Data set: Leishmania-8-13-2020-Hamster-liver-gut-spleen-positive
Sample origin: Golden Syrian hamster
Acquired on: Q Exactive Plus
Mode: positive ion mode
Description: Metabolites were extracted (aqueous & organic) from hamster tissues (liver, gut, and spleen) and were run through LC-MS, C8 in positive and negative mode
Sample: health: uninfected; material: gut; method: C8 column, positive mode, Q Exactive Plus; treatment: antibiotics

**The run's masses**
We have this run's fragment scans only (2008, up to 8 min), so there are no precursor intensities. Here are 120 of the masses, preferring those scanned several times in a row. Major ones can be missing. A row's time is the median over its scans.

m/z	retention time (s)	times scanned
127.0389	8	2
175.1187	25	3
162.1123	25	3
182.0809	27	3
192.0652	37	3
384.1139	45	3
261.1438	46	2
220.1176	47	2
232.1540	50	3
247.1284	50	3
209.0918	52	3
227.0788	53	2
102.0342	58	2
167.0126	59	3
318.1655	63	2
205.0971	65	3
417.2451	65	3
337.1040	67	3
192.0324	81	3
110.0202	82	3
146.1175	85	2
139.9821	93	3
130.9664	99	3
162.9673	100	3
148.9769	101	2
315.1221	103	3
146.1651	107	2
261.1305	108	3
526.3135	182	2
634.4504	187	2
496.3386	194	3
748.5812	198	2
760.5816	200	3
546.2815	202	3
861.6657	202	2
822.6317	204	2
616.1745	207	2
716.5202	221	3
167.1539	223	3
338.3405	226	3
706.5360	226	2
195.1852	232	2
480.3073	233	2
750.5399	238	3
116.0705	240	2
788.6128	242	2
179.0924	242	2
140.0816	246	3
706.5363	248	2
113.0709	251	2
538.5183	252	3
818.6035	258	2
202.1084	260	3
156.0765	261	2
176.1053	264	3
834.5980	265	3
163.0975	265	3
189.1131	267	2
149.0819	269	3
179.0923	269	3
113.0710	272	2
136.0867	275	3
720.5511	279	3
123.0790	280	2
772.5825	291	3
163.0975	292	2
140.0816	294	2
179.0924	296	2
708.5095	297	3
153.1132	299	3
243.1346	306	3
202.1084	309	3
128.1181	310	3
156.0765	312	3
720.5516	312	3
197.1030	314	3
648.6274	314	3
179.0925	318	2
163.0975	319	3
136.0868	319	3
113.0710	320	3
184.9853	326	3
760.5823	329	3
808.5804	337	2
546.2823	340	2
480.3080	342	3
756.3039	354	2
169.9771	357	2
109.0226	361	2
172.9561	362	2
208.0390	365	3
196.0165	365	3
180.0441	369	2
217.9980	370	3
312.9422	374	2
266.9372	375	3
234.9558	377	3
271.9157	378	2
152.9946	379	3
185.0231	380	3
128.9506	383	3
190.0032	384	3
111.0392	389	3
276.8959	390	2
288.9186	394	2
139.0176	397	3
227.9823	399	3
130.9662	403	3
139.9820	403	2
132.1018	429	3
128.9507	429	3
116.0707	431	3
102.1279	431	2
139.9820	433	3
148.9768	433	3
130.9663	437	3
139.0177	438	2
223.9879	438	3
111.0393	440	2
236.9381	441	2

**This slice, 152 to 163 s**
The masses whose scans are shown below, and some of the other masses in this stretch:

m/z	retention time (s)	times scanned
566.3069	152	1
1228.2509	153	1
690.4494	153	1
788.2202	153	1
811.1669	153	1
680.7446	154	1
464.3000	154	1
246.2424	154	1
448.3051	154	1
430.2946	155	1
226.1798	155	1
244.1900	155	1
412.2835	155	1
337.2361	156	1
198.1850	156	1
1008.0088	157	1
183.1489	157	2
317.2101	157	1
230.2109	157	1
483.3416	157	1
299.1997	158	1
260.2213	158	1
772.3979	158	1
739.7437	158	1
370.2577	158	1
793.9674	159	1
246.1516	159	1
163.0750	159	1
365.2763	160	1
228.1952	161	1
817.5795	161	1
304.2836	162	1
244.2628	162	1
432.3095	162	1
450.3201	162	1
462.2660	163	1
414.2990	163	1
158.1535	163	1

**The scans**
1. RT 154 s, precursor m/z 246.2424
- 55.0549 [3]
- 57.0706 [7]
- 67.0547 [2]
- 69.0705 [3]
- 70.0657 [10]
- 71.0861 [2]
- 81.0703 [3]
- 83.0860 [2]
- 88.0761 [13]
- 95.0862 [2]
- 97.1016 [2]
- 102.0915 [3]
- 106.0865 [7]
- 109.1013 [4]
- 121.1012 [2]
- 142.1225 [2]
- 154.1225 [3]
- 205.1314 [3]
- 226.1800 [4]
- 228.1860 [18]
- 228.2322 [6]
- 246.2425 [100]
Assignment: Ion formula C14H32NO2+; adduct and structure open.
Peaks:
- 246.2425 precursor
- 228.2322 C14H30NO+
- 121.1012 C9H13+
- 109.1013 C8H13+
- 97.1016 C7H13+
- 95.0862 C7H11+
- 83.0860 C6H11+
- 81.0703 C6H9+
- 71.0861 C5H11+
- 69.0705 C5H9+
- 67.0547 C5H7+
- 57.0706 C4H9+
- 55.0549 C4H7+

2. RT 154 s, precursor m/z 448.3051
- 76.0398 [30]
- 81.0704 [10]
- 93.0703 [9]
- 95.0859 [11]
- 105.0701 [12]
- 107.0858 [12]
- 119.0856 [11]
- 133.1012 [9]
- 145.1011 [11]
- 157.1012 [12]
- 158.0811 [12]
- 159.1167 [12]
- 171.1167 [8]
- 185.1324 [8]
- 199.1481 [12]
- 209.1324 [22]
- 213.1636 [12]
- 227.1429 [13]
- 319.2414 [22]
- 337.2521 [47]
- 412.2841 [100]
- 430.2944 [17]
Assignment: Ion formula C26H42NO5+; adduct and structure open. Class: Steroids and steroid derivatives.
Peaks:
- 430.2944 C26H40NO4+
- 412.2841 C26H38NO3+
- 337.2521 C24H33O+
- 319.2414 C24H31+
- 227.1429 C16H19O+
- 213.1636 C16H21+
- 209.1324 C16H17+
- 199.1481 C15H19+
- 185.1324 C14H17+
- 171.1167 C13H15+
- 159.1167 C12H15+
- 158.0811 C7H12NO3+
- 157.1012 C12H13+
- 145.1011 C11H13+
- 133.1012 C10H13+
- 119.0856 C9H11+
- 107.0858 C8H11+
- 105.0701 C8H9+
- 95.0859 C7H11+
- 93.0703 C7H9+
- 81.0704 C6H9+
- 76.0398 C2H6NO2+

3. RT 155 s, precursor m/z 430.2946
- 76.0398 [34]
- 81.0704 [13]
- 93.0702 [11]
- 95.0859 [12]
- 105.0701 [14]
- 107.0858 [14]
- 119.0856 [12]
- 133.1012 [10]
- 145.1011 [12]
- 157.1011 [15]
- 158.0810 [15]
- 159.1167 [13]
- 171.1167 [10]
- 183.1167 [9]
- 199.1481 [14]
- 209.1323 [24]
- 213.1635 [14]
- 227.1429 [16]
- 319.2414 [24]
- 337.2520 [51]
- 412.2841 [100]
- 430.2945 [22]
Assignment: Ion formula C26H40NO4+; adduct and structure open. Class: Steroids and steroid derivatives.
Peaks:
- 430.2945 precursor
- 412.2841 C26H38NO3+
- 337.2520 C24H33O+
- 319.2414 C24H31+
- 227.1429 C16H19O+
- 213.1635 C16H21+
- 209.1323 C16H17+
- 199.1481 C15H19+
- 183.1167 C14H15+
- 171.1167 C13H15+
- 159.1167 C12H15+
- 158.0810 C7H12NO3+
- 157.1011 C12H13+
- 145.1011 C11H13+
- 133.1012 C10H13+
- 119.0856 C9H11+
- 107.0858 C8H11+
- 105.0701 C8H9+
- 95.0859 C7H11+
- 93.0702 C7H9+
- 81.0704 C6H9+
- 76.0398 C2H6NO2+

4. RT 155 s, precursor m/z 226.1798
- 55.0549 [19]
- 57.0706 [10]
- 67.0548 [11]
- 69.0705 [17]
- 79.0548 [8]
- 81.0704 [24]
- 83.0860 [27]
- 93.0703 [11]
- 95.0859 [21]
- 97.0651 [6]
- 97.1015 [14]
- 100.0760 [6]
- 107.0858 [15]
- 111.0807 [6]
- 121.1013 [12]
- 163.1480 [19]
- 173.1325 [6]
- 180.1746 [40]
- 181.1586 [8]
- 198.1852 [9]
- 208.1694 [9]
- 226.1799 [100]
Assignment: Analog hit: FA 13:1;O2 | [M+H-H2O]+ | delta -0.9840 | +HN -O. Ion formula C13H24NO2+. Most simply O replaced by NH (such as acid to amide), position undetermined. The formula is firmer than the structure.
Peaks:
- 226.1799 precursor
- 181.1586 C12H21O+
- 180.1746 C12H22N+
- 163.1480 C12H19+
- 121.1013 C9H13+
- 111.0807 C7H11O+
- 107.0858 C8H11+
- 100.0760 C5H10NO+
- 97.1015 C7H13+
- 97.0651 C6H9O+
- 95.0859 C7H11+
- 93.0703 C7H9+
- 83.0860 C6H11+
- 81.0704 C6H9+
- 79.0548 C6H7+
- 69.0705 C5H9+
- 67.0548 C5H7+
- 57.0706 C4H9+
- 55.0549 C4H7+

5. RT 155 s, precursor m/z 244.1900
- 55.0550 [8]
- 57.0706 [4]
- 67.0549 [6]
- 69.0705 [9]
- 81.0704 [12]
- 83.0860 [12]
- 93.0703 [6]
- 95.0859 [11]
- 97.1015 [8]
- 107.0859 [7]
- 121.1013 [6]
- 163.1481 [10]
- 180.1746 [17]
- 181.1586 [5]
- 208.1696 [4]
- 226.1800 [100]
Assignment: C13H26NO3+; most likely C13H25NO3 as [M+H]+. No structure assigned. Class: Fatty Acyls.
Peaks:
- 226.1800 C13H24NO2+
- 208.1696 C13H22NO+
- 181.1586 C12H21O+
- 180.1746 C12H22N+
- 163.1481 C12H19+
- 121.1013 C9H13+
- 107.0859 C8H11+
- 97.1015 C7H13+
- 95.0859 C7H11+
- 93.0703 C7H9+
- 83.0860 C6H11+
- 81.0704 C6H9+
- 69.0705 C5H9+
- 67.0549 C5H7+
- 57.0706 C4H9+
- 55.0550 C4H7+
Chance of each structure for C13H25NO3 [M+H]+:
- 0.21 13-amino-13-oxotridecanoic acid, NC(=O)CCCCCCCCCCCC(=O)O (in silico)
- 0.79 not listed

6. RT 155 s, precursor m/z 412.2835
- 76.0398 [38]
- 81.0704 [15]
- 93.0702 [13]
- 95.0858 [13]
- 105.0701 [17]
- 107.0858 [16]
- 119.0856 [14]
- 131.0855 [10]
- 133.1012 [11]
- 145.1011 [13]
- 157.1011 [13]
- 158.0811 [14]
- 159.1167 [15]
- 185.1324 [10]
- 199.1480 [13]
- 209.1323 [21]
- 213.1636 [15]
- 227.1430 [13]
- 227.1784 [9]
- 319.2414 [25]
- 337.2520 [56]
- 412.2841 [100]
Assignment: Ion formula C26H38NO3+; adduct and structure open. Class: Steroids and steroid derivatives.
Peaks:
- 412.2841 precursor
- 337.2520 C24H33O+
- 319.2414 C24H31+
- 227.1430 C16H19O+
- 213.1636 C16H21+
- 209.1323 C16H17+
- 199.1480 C15H19+
- 185.1324 C14H17+
- 159.1167 C12H15+
- 158.0811 C7H12NO3+
- 157.1011 C12H13+
- 145.1011 C11H13+
- 133.1012 C10H13+
- 131.0855 C10H11+
- 119.0856 C9H11+
- 107.0858 C8H11+
- 105.0701 C8H9+
- 95.0858 C7H11+
- 93.0702 C7H9+
- 81.0704 C6H9+
- 76.0398 C2H6NO2+

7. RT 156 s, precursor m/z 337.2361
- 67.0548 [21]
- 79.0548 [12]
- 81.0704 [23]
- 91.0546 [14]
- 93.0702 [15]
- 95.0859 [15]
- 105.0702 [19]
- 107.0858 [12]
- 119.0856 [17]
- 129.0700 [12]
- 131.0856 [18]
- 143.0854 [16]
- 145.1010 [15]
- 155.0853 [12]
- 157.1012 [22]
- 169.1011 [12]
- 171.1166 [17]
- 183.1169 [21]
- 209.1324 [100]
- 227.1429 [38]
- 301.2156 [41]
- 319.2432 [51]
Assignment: C20H33O4+; most likely C20H32O4 as [M+H]+. No structure assigned.
Peaks:
- 301.2156 C20H29O2+
- 183.1169 C14H15+
- 171.1166 C13H15+
- 169.1011 C13H13+
- 157.1012 C12H13+
- 155.0853 C12H11+
- 145.1010 C11H13+
- 143.0854 C11H11+
- 131.0856 C10H11+
- 129.0700 C10H9+
- 119.0856 C9H11+
- 107.0858 C8H11+
- 105.0702 C8H9+
- 95.0859 C7H11+
- 93.0702 C7H9+
- 91.0546 C7H7+
- 81.0704 C6H9+
- 79.0548 C6H7+
- 67.0548 C5H7+

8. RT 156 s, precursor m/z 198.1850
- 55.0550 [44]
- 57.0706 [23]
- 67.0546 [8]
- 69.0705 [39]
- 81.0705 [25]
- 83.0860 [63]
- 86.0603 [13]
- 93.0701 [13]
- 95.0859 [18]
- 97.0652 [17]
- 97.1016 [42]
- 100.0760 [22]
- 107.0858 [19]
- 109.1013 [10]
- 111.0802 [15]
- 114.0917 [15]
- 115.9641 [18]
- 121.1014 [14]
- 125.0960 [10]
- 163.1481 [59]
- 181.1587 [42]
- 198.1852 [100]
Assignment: Ion formula C12H24NO+; adduct and structure open. Class: Fatty Acyls.
Peaks:
- 198.1852 precursor
- 181.1587 C12H21O+
- 163.1481 C12H19+
- 125.0960 C8H13O+
- 121.1014 C9H13+
- 114.0917 C6H12NO+
- 111.0802 C7H11O+
- 109.1013 C8H13+
- 107.0858 C8H11+
- 100.0760 C5H10NO+
- 97.1016 C7H13+
- 97.0652 C6H9O+
- 95.0859 C7H11+
- 93.0701 C7H9+
- 86.0603 C4H8NO+
- 83.0860 C6H11+
- 81.0705 C6H9+
- 69.0705 C5H9+
- 67.0546 C5H7+
- 57.0706 C4H9+
- 55.0550 C4H7+

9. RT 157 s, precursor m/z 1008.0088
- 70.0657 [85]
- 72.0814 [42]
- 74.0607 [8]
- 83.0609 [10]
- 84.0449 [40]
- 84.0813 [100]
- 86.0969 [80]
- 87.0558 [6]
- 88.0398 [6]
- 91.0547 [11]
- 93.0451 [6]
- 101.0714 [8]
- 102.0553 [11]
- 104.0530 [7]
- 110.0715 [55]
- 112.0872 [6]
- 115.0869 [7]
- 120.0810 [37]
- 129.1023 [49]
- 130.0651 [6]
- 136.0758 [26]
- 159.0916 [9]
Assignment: By mass alone: 159.0916 C10H11N2+, 130.0651 C9H8N+, 120.0810 C8H10N+, 115.0869 C5H11N2O+, 112.0872 C5H10N3+, 110.0715 C5H8N3+, 102.0553 C4H8NO2+, 101.0714 C4H9N2O+, 93.0451 C5H5N2+, 91.0547 C7H7+, 88.0398 C3H6NO2+, 87.0558 C3H7N2O+, 86.0969 C5H12N+, 84.0813 C5H10N+, 84.0449 C4H6NO+, 83.0609 C4H7N2+, 74.0607 C3H8NO+, 72.0814 C4H10N+, 70.0657 C4H8N+. Commonly read as 120.0810 (phenylalanine immonium), 110.0715 (histidine immonium), 86.0969 (leucine or isoleucine immonium), though other structures fit. No confident formula. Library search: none.

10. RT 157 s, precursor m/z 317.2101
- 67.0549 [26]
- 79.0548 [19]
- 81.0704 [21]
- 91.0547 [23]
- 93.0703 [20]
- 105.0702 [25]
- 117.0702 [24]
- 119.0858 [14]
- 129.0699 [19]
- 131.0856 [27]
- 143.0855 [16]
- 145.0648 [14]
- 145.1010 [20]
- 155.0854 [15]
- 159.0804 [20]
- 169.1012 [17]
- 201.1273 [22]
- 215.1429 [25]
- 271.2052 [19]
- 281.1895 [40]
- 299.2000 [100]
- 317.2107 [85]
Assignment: Ion formula C20H29O3+; adduct and structure open.
Peaks:
- 317.2107 precursor
- 299.2000 C20H27O2+
- 281.1895 C20H25O+
- 271.2052 C19H27O+
- 215.1429 C15H19O+
- 201.1273 C14H17O+
- 169.1012 C13H13+
- 159.0804 C11H11O+
- 155.0854 C12H11+
- 145.1010 C11H13+
- 145.0648 C10H9O+
- 143.0855 C11H11+
- 131.0856 C10H11+
- 129.0699 C10H9+
- 119.0858 C9H11+
- 117.0702 C9H9+
- 105.0702 C8H9+
- 93.0703 C7H9+
- 91.0547 C7H7+
- 81.0704 C6H9+
- 79.0548 C6H7+
- 67.0549 C5H7+

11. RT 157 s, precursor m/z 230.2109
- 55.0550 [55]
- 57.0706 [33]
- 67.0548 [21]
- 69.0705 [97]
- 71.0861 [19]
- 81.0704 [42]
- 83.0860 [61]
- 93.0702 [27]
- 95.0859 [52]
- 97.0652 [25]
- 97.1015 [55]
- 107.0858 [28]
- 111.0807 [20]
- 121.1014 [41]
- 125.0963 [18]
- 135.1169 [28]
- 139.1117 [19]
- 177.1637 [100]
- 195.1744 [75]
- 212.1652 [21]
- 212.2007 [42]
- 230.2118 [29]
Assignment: C13H28NO2+; most likely C13H27NO2 as [M+H]+. No structure assigned. Class: Fatty Acyls.
Peaks:
- 230.2118 precursor
- 212.2007 C13H26NO+
- 195.1744 C13H23O+
- 177.1637 C13H21+
- 135.1169 C10H15+
- 125.0963 C8H13O+
- 121.1014 C9H13+
- 111.0807 C7H11O+
- 107.0858 C8H11+
- 97.1015 C7H13+
- 97.0652 C6H9O+
- 95.0859 C7H11+
- 93.0702 C7H9+
- 83.0860 C6H11+
- 81.0704 C6H9+
- 71.0861 C5H11+
- 69.0705 C5H9+
- 67.0548 C5H7+
- 57.0706 C4H9+
- 55.0550 C4H7+
Chance of each structure for C13H27NO2 [M+H]+:
- 0.07 NC(=O)CCCCCCCCCCCCO (in silico)
- 0.05 13-amino-tridecanoic acid, NCCCCCCCCCCCCC(=O)O
- 0.05 12-aminotridecanoic acid, CC(N)CCCCCCCCCCC(=O)O
- 0.83 not listed

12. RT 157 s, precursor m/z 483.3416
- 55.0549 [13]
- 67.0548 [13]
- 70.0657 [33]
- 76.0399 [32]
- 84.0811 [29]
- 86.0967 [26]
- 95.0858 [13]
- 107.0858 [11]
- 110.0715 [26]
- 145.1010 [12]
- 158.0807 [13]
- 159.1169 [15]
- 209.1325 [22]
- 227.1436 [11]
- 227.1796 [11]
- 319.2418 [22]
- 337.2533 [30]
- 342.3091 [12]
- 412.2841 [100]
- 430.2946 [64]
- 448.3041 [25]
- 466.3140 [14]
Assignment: [M+NH4]+ of C26H43NO6; best candidate, uncertain: glycocholic acid, CC(CCC(=O)NCC(=O)O)C1CCC2C3C(O)CC4CC(O)CCC4(C)C3CC(O)C12C. Class: Steroids and steroid derivatives.
Peaks:
- 430.2946 C26H40NO4+
- 412.2841 C26H38NO3+
- 337.2533 C24H33O+
- 319.2418 C24H31+
- 227.1796 C17H23+
- 227.1436 C16H19O+
- 209.1325 C16H17+
- 159.1169 C12H15+
- 158.0807 C7H12NO3+
- 145.1010 C11H13+
- 107.0858 C8H11+
- 95.0858 C7H11+
- 86.0967 C5H12N+
- 84.0811 C5H10N+
- 76.0399 C2H6NO2+
- 70.0657 C4H8N+
- 67.0548 C5H7+
- 55.0549 C4H7+
Chance of each structure for C26H43NO6 [M+NH4]+:
- 0.65 glycocholic acid, CC(CCC(=O)NCC(=O)O)C1CCC2C3C(O)CC4CC(O)CCC4(C)C3CC(O)C12C
- 0.06 glycohyocholic acid, CC(CCC(=O)NCC(=O)O)C1CCC2C3C(O)C(O)C4CC(O)CCC4(C)C3CCC12C
- 0.03 CC(CCC(=O)NCC(=O)O)C1CCC2C3(O)CCC4CC(O)CCC4(C)C3CC(O)C12C
- 0.26 not listed

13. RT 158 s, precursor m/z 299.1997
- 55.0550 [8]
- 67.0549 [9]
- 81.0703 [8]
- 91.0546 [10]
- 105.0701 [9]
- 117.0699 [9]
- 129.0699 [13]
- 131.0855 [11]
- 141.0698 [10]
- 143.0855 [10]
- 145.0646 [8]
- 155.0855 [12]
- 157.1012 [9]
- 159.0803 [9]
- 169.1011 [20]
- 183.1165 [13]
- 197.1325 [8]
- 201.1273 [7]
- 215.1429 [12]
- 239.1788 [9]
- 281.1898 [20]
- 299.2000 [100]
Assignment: Ion formula C20H27O2+; adduct and structure open.
Peaks:
- 299.2000 precursor
- 281.1898 C20H25O+
- 215.1429 C15H19O+
- 201.1273 C14H17O+
- 197.1325 C15H17+
- 183.1165 C14H15+
- 169.1011 C13H13+
- 159.0803 C11H11O+
- 157.1012 C12H13+
- 155.0855 C12H11+
- 145.0646 C10H9O+
- 143.0855 C11H11+
- 141.0698 C11H9+
- 131.0855 C10H11+
- 129.0699 C10H9+
- 117.0699 C9H9+
- 105.0701 C8H9+
- 91.0546 C7H7+
- 81.0703 C6H9+
- 67.0549 C5H7+
- 55.0550 C4H7+

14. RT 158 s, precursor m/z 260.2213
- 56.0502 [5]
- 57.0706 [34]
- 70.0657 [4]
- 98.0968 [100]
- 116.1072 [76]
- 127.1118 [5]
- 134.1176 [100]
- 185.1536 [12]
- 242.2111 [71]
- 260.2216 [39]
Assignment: [M+H]+ of C14H29NO3; best candidate, uncertain: N,N-bis(2-hydroxypropyl)octanamide, CCCCCCCC(=O)N(CC(C)O)CC(C)O. Class: Fatty Acyls.
Peaks:
- 260.2216 precursor
- 242.2111 C14H28NO2+
- 185.1536 C11H21O2+
- 134.1176 C6H16NO2+
- 127.1118 C8H15O+
- 116.1072 C6H14NO+
- 98.0968 C6H12N+
- 70.0657 C4H8N+
- 57.0706 C4H9+
- 56.0502 C3H6N+
Chance of each structure for C14H29NO3 [M+H]+:
- 0.66 N,N-bis(2-hydroxypropyl)octanamide, CCCCCCCC(=O)N(CC(C)O)CC(C)O
- 0.34 not listed

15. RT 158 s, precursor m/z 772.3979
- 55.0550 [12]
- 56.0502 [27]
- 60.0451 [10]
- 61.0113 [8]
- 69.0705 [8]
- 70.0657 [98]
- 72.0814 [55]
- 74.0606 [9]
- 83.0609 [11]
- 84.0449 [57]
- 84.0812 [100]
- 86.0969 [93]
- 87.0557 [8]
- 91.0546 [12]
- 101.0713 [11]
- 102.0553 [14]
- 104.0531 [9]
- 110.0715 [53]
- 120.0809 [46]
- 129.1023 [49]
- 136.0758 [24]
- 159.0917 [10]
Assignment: By mass alone: 159.0917 C10H11N2+, 120.0809 C8H10N+, 110.0715 C5H8N3+, 102.0553 C4H8NO2+, 101.0713 C4H9N2O+, 91.0546 C7H7+, 87.0557 C3H7N2O+, 86.0969 C5H12N+, 84.0812 C5H10N+, 84.0449 C4H6NO+, 83.0609 C4H7N2+, 74.0606 C3H8NO+, 72.0814 C4H10N+, 70.0657 C4H8N+, 69.0705 C5H9+, 60.0451 C2H6NO+, 56.0502 C3H6N+, 55.0550 C4H7+. Commonly read as 120.0809 (phenylalanine immonium), 110.0715 (histidine immonium), 84.0812 (lysine or pipecolate immonium), though other structures fit. No confident formula. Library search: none.

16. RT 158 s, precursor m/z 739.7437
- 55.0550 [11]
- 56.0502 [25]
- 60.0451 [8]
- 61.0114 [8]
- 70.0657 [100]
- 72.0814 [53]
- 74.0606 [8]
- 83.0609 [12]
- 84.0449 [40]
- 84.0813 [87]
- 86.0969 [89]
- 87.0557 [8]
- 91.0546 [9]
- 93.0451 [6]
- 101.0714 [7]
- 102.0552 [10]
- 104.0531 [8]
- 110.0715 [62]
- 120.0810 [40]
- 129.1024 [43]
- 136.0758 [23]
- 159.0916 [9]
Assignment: By mass alone: 159.0916 C10H11N2+, 120.0810 C8H10N+, 110.0715 C5H8N3+, 102.0552 C4H8NO2+, 101.0714 C4H9N2O+, 93.0451 C5H5N2+, 91.0546 C7H7+, 87.0557 C3H7N2O+, 86.0969 C5H12N+, 84.0813 C5H10N+, 84.0449 C4H6NO+, 83.0609 C4H7N2+, 74.0606 C3H8NO+, 72.0814 C4H10N+, 70.0657 C4H8N+, 60.0451 C2H6NO+, 56.0502 C3H6N+, 55.0550 C4H7+. Commonly read as 120.0810 (phenylalanine immonium), 110.0715 (histidine immonium), 84.0813 (lysine or pipecolate immonium), though other structures fit. Formula candidates: C50H95N2O+, score 0.20. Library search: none.

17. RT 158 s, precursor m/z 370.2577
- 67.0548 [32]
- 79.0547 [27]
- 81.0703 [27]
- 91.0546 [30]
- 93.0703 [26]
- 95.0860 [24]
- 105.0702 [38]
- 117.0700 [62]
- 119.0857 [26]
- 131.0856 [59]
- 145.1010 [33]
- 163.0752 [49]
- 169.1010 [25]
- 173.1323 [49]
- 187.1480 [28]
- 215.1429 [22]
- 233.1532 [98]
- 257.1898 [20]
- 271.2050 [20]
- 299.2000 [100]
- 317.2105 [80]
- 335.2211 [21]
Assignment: [M+NH4]+ of C20H32O5: Prostaglandin E2, CCCCCC(O)C=CC1C(O)CC(=O)C1CC=CCCCC(=O)O, or an isomer much like it. Class: Fatty Acyls.
Peaks:
- 335.2211 C20H31O4+
- 317.2105 C20H29O3+
- 299.2000 C20H27O2+
- 271.2050 C19H27O+
- 257.1898 C18H25O+
- 187.1480 C14H19+
- 173.1323 C13H17+
- 169.1010 C13H13+
- 163.0752 C10H11O2+
- 145.1010 C11H13+
- 131.0856 C10H11+
- 119.0857 C9H11+
- 117.0700 C9H9+
- 105.0702 C8H9+
- 95.0860 C7H11+
- 93.0703 C7H9+
- 91.0546 C7H7+
- 81.0703 C6H9+
- 79.0547 C6H7+
- 67.0548 C5H7+
Chance of each structure for C20H32O5 [M+NH4]+:
- 0.34 Prostaglandin E2, CCCCCC(O)C=CC1C(O)CC(=O)C1CC=CCCCC(=O)O
- 0.06 PGI2, CCCCCC(O)C=CC1C(O)CC2OC(=CCCCC(=O)O)CC21
- 0.06 CCCCCC=CCC(O)C=CC1C(=O)CC(O)C1CCCC(=O)O
- 0.04 CCCCC(O)CC=CC1C(O)CC(=O)C1CC=CCCCC(=O)O
- 0.03 CCCCCC(O)C=CC1C(O)CC2OCC(=CCCCC(=O)O)C21
- 0.47 not listed

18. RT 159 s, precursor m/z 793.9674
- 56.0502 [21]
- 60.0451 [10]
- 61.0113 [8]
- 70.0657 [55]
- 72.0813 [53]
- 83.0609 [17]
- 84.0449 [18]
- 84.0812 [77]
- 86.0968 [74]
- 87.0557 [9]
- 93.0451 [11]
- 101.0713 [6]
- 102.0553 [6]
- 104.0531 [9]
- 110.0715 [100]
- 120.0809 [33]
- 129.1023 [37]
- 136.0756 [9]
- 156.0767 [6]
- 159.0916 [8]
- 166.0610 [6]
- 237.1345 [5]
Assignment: By mass alone: 159.0916 C10H11N2+, 156.0767 C6H10N3O2+, 120.0809 C8H10N+, 110.0715 C5H8N3+, 102.0553 C4H8NO2+, 101.0713 C4H9N2O+, 93.0451 C5H5N2+, 87.0557 C3H7N2O+, 86.0968 C5H12N+, 84.0812 C5H10N+, 84.0449 C4H6NO+, 83.0609 C4H7N2+, 72.0813 C4H10N+, 70.0657 C4H8N+, 60.0451 C2H6NO+, 56.0502 C3H6N+. Commonly read as 120.0809 (phenylalanine immonium), 110.0715 (histidine immonium), 86.0968 (leucine or isoleucine immonium), though other structures fit. No confident formula. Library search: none.

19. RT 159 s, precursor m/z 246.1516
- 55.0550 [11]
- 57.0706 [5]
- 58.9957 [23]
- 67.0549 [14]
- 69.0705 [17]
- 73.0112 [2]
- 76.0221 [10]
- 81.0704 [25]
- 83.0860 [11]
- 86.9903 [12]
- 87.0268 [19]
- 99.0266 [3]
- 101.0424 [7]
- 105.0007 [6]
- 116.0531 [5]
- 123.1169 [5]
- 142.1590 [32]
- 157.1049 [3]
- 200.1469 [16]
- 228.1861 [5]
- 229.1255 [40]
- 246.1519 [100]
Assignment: [M+H]+ of C12H23NO2S, probably 2-octyl-1,3-thiazolidine-4-carboxylic acid, CCCCCCCCC1NC(C(=O)O)CS1. Class: Carboxylic acids and derivatives.
Peaks:
- 246.1519 precursor
- 229.1255 C12H21O2S+
- 200.1469 C11H22NS+
- 157.1049 C9H17S+
- 142.1590 C9H20N+
- 123.1169 C9H15+
- 116.0531 C5H10NS+
- 105.0007 C3H5O2S+
- 101.0424 C5H9S+
- 99.0266 C5H7S+
- 87.0268 C4H7S+
- 86.9903 C3H3OS+
- 83.0860 C6H11+
- 81.0704 C6H9+
- 76.0221 C2H6NS+
- 73.0112 C3H5S+
- 69.0705 C5H9+
- 67.0549 C5H7+
- 58.9957 C2H3S+
- 57.0706 C4H9+
- 55.0550 C4H7+
Chance of each structure for C12H23NO2S [M+H]+:
- 0.70 2-octyl-1,3-thiazolidine-4-carboxylic acid, CCCCCCCCC1NC(C(=O)O)CS1
- 0.30 not listed

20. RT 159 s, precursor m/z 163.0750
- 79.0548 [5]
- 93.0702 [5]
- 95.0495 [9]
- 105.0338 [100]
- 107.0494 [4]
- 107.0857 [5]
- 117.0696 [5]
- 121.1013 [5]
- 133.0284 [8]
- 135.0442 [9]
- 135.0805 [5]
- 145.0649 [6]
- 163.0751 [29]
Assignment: Ion formula C10H11O2+; adduct and structure open.
Peaks:
- 163.0751 precursor
- 145.0649 C10H9O+
- 135.0805 C9H11O+
- 135.0442 C8H7O2+
- 133.0284 C8H5O2+
- 117.0696 C9H9+
- 107.0857 C8H11+
- 107.0494 C7H7O+
- 105.0338 C7H5O+
- 95.0495 C6H7O+
- 93.0702 C7H9+
- 79.0548 C6H7+

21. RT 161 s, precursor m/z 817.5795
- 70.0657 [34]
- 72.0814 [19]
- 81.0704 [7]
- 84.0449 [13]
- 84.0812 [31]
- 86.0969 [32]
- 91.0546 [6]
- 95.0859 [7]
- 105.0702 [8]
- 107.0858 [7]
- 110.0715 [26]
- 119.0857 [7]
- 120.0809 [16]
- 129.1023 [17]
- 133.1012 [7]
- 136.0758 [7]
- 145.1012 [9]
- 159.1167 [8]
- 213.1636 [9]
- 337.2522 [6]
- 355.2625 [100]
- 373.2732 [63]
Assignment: By mass alone: 159.1167 C12H15+, 145.1012 C11H13+, 133.1012 C10H13+, 120.0809 C8H10N+, 119.0857 C9H11+, 110.0715 C5H8N3+, 107.0858 C8H11+, 105.0702 C8H9+, 95.0859 C7H11+, 91.0546 C7H7+, 86.0969 C5H12N+, 84.0812 C5H10N+, 84.0449 C4H6NO+, 81.0704 C6H9+, 72.0814 C4H10N+, 70.0657 C4H8N+. Commonly read as 120.0809 (phenylalanine immonium), 110.0715 (histidine immonium), 86.0969 (leucine or isoleucine immonium), though other structures fit. No confident formula. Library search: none.

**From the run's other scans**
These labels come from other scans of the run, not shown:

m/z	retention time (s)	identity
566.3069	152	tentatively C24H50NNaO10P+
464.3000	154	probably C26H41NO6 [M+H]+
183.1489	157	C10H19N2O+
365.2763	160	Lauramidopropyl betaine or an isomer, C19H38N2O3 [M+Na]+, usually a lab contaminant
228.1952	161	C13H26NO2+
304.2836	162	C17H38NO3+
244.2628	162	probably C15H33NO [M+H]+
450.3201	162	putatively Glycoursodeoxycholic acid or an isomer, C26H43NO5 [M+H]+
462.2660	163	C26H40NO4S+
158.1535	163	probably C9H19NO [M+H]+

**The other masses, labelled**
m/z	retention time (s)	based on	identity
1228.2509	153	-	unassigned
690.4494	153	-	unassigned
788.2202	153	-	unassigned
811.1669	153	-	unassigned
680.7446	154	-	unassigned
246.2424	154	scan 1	C14H32NO2+
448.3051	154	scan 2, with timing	probably [M+H-H2O]+ of the molecule that gives 483.3416 (tentatively glycocholic acid)
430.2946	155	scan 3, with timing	probably [M+H-2H2O]+ of the molecule that gives 483.3416 (tentatively glycocholic acid)
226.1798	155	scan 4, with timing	probably [M+H-H2O]+ of the molecule that gives 244.1900 (C13H25NO3)
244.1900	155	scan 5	probably C13H25NO3 [M+H]+
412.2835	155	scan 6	C26H38NO3+
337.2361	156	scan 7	probably C20H32O4 [M+H]+
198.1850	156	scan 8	C12H24NO+
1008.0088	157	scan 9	unassigned
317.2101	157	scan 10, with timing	probably [M+H-2H2O]+ of the molecule that gives 370.2577 (Prostaglandin E2 or an isomer)
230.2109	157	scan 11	probably C13H27NO2 [M+H]+
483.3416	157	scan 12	tentatively glycocholic acid, C26H43NO6 [M+NH4]+
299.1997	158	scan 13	C20H27O2+
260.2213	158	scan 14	tentatively N,N-bis(2-hydroxypropyl)octanamide, C14H29NO3 [M+H]+, usually a lab contaminant
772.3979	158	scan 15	unassigned
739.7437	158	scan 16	unassigned
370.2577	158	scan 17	Prostaglandin E2 or an isomer, C20H32O5 [M+NH4]+
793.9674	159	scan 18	unassigned
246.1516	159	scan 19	likely 2-octyl-1,3-thiazolidine-4-carboxylic acid, C12H23NO2S [M+H]+
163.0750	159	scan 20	C10H11O2+
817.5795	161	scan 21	unassigned
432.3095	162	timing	probably [M+H-H2O]+ of the molecule that gives 450.3201 (putatively Glycoursodeoxycholic acid or an isomer)
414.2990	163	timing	probably [M+H-2H2O]+ of the molecule that gives 450.3201 (putatively Glycoursodeoxycholic acid or an isomer)

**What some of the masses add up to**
- At 155 s, 2 masses probably come from one molecule, C13H25NO3: 244.1900 [M+H]+ and 226.1798 [M+H-H2O]+.
- At 157 s, 3 masses probably come from one molecule, tentatively glycocholic acid (C26H43NO6): 483.3416 [M+NH4]+, 448.3051 [M+H-H2O]+ and 430.2946 [M+H-2H2O]+.
- At 158 s, 2 masses probably come from one molecule, Prostaglandin E2 or an isomer (C20H32O5): 370.2577 [M+NH4]+ and 317.2101 [M+H-2H2O]+.
- At 162 s, 3 masses probably come from one molecule, putatively Glycoursodeoxycholic acid or an isomer (C26H43NO5): 450.3201 [M+H]+, 432.3095 [M+H-H2O]+ and 414.2990 [M+H-2H2O]+.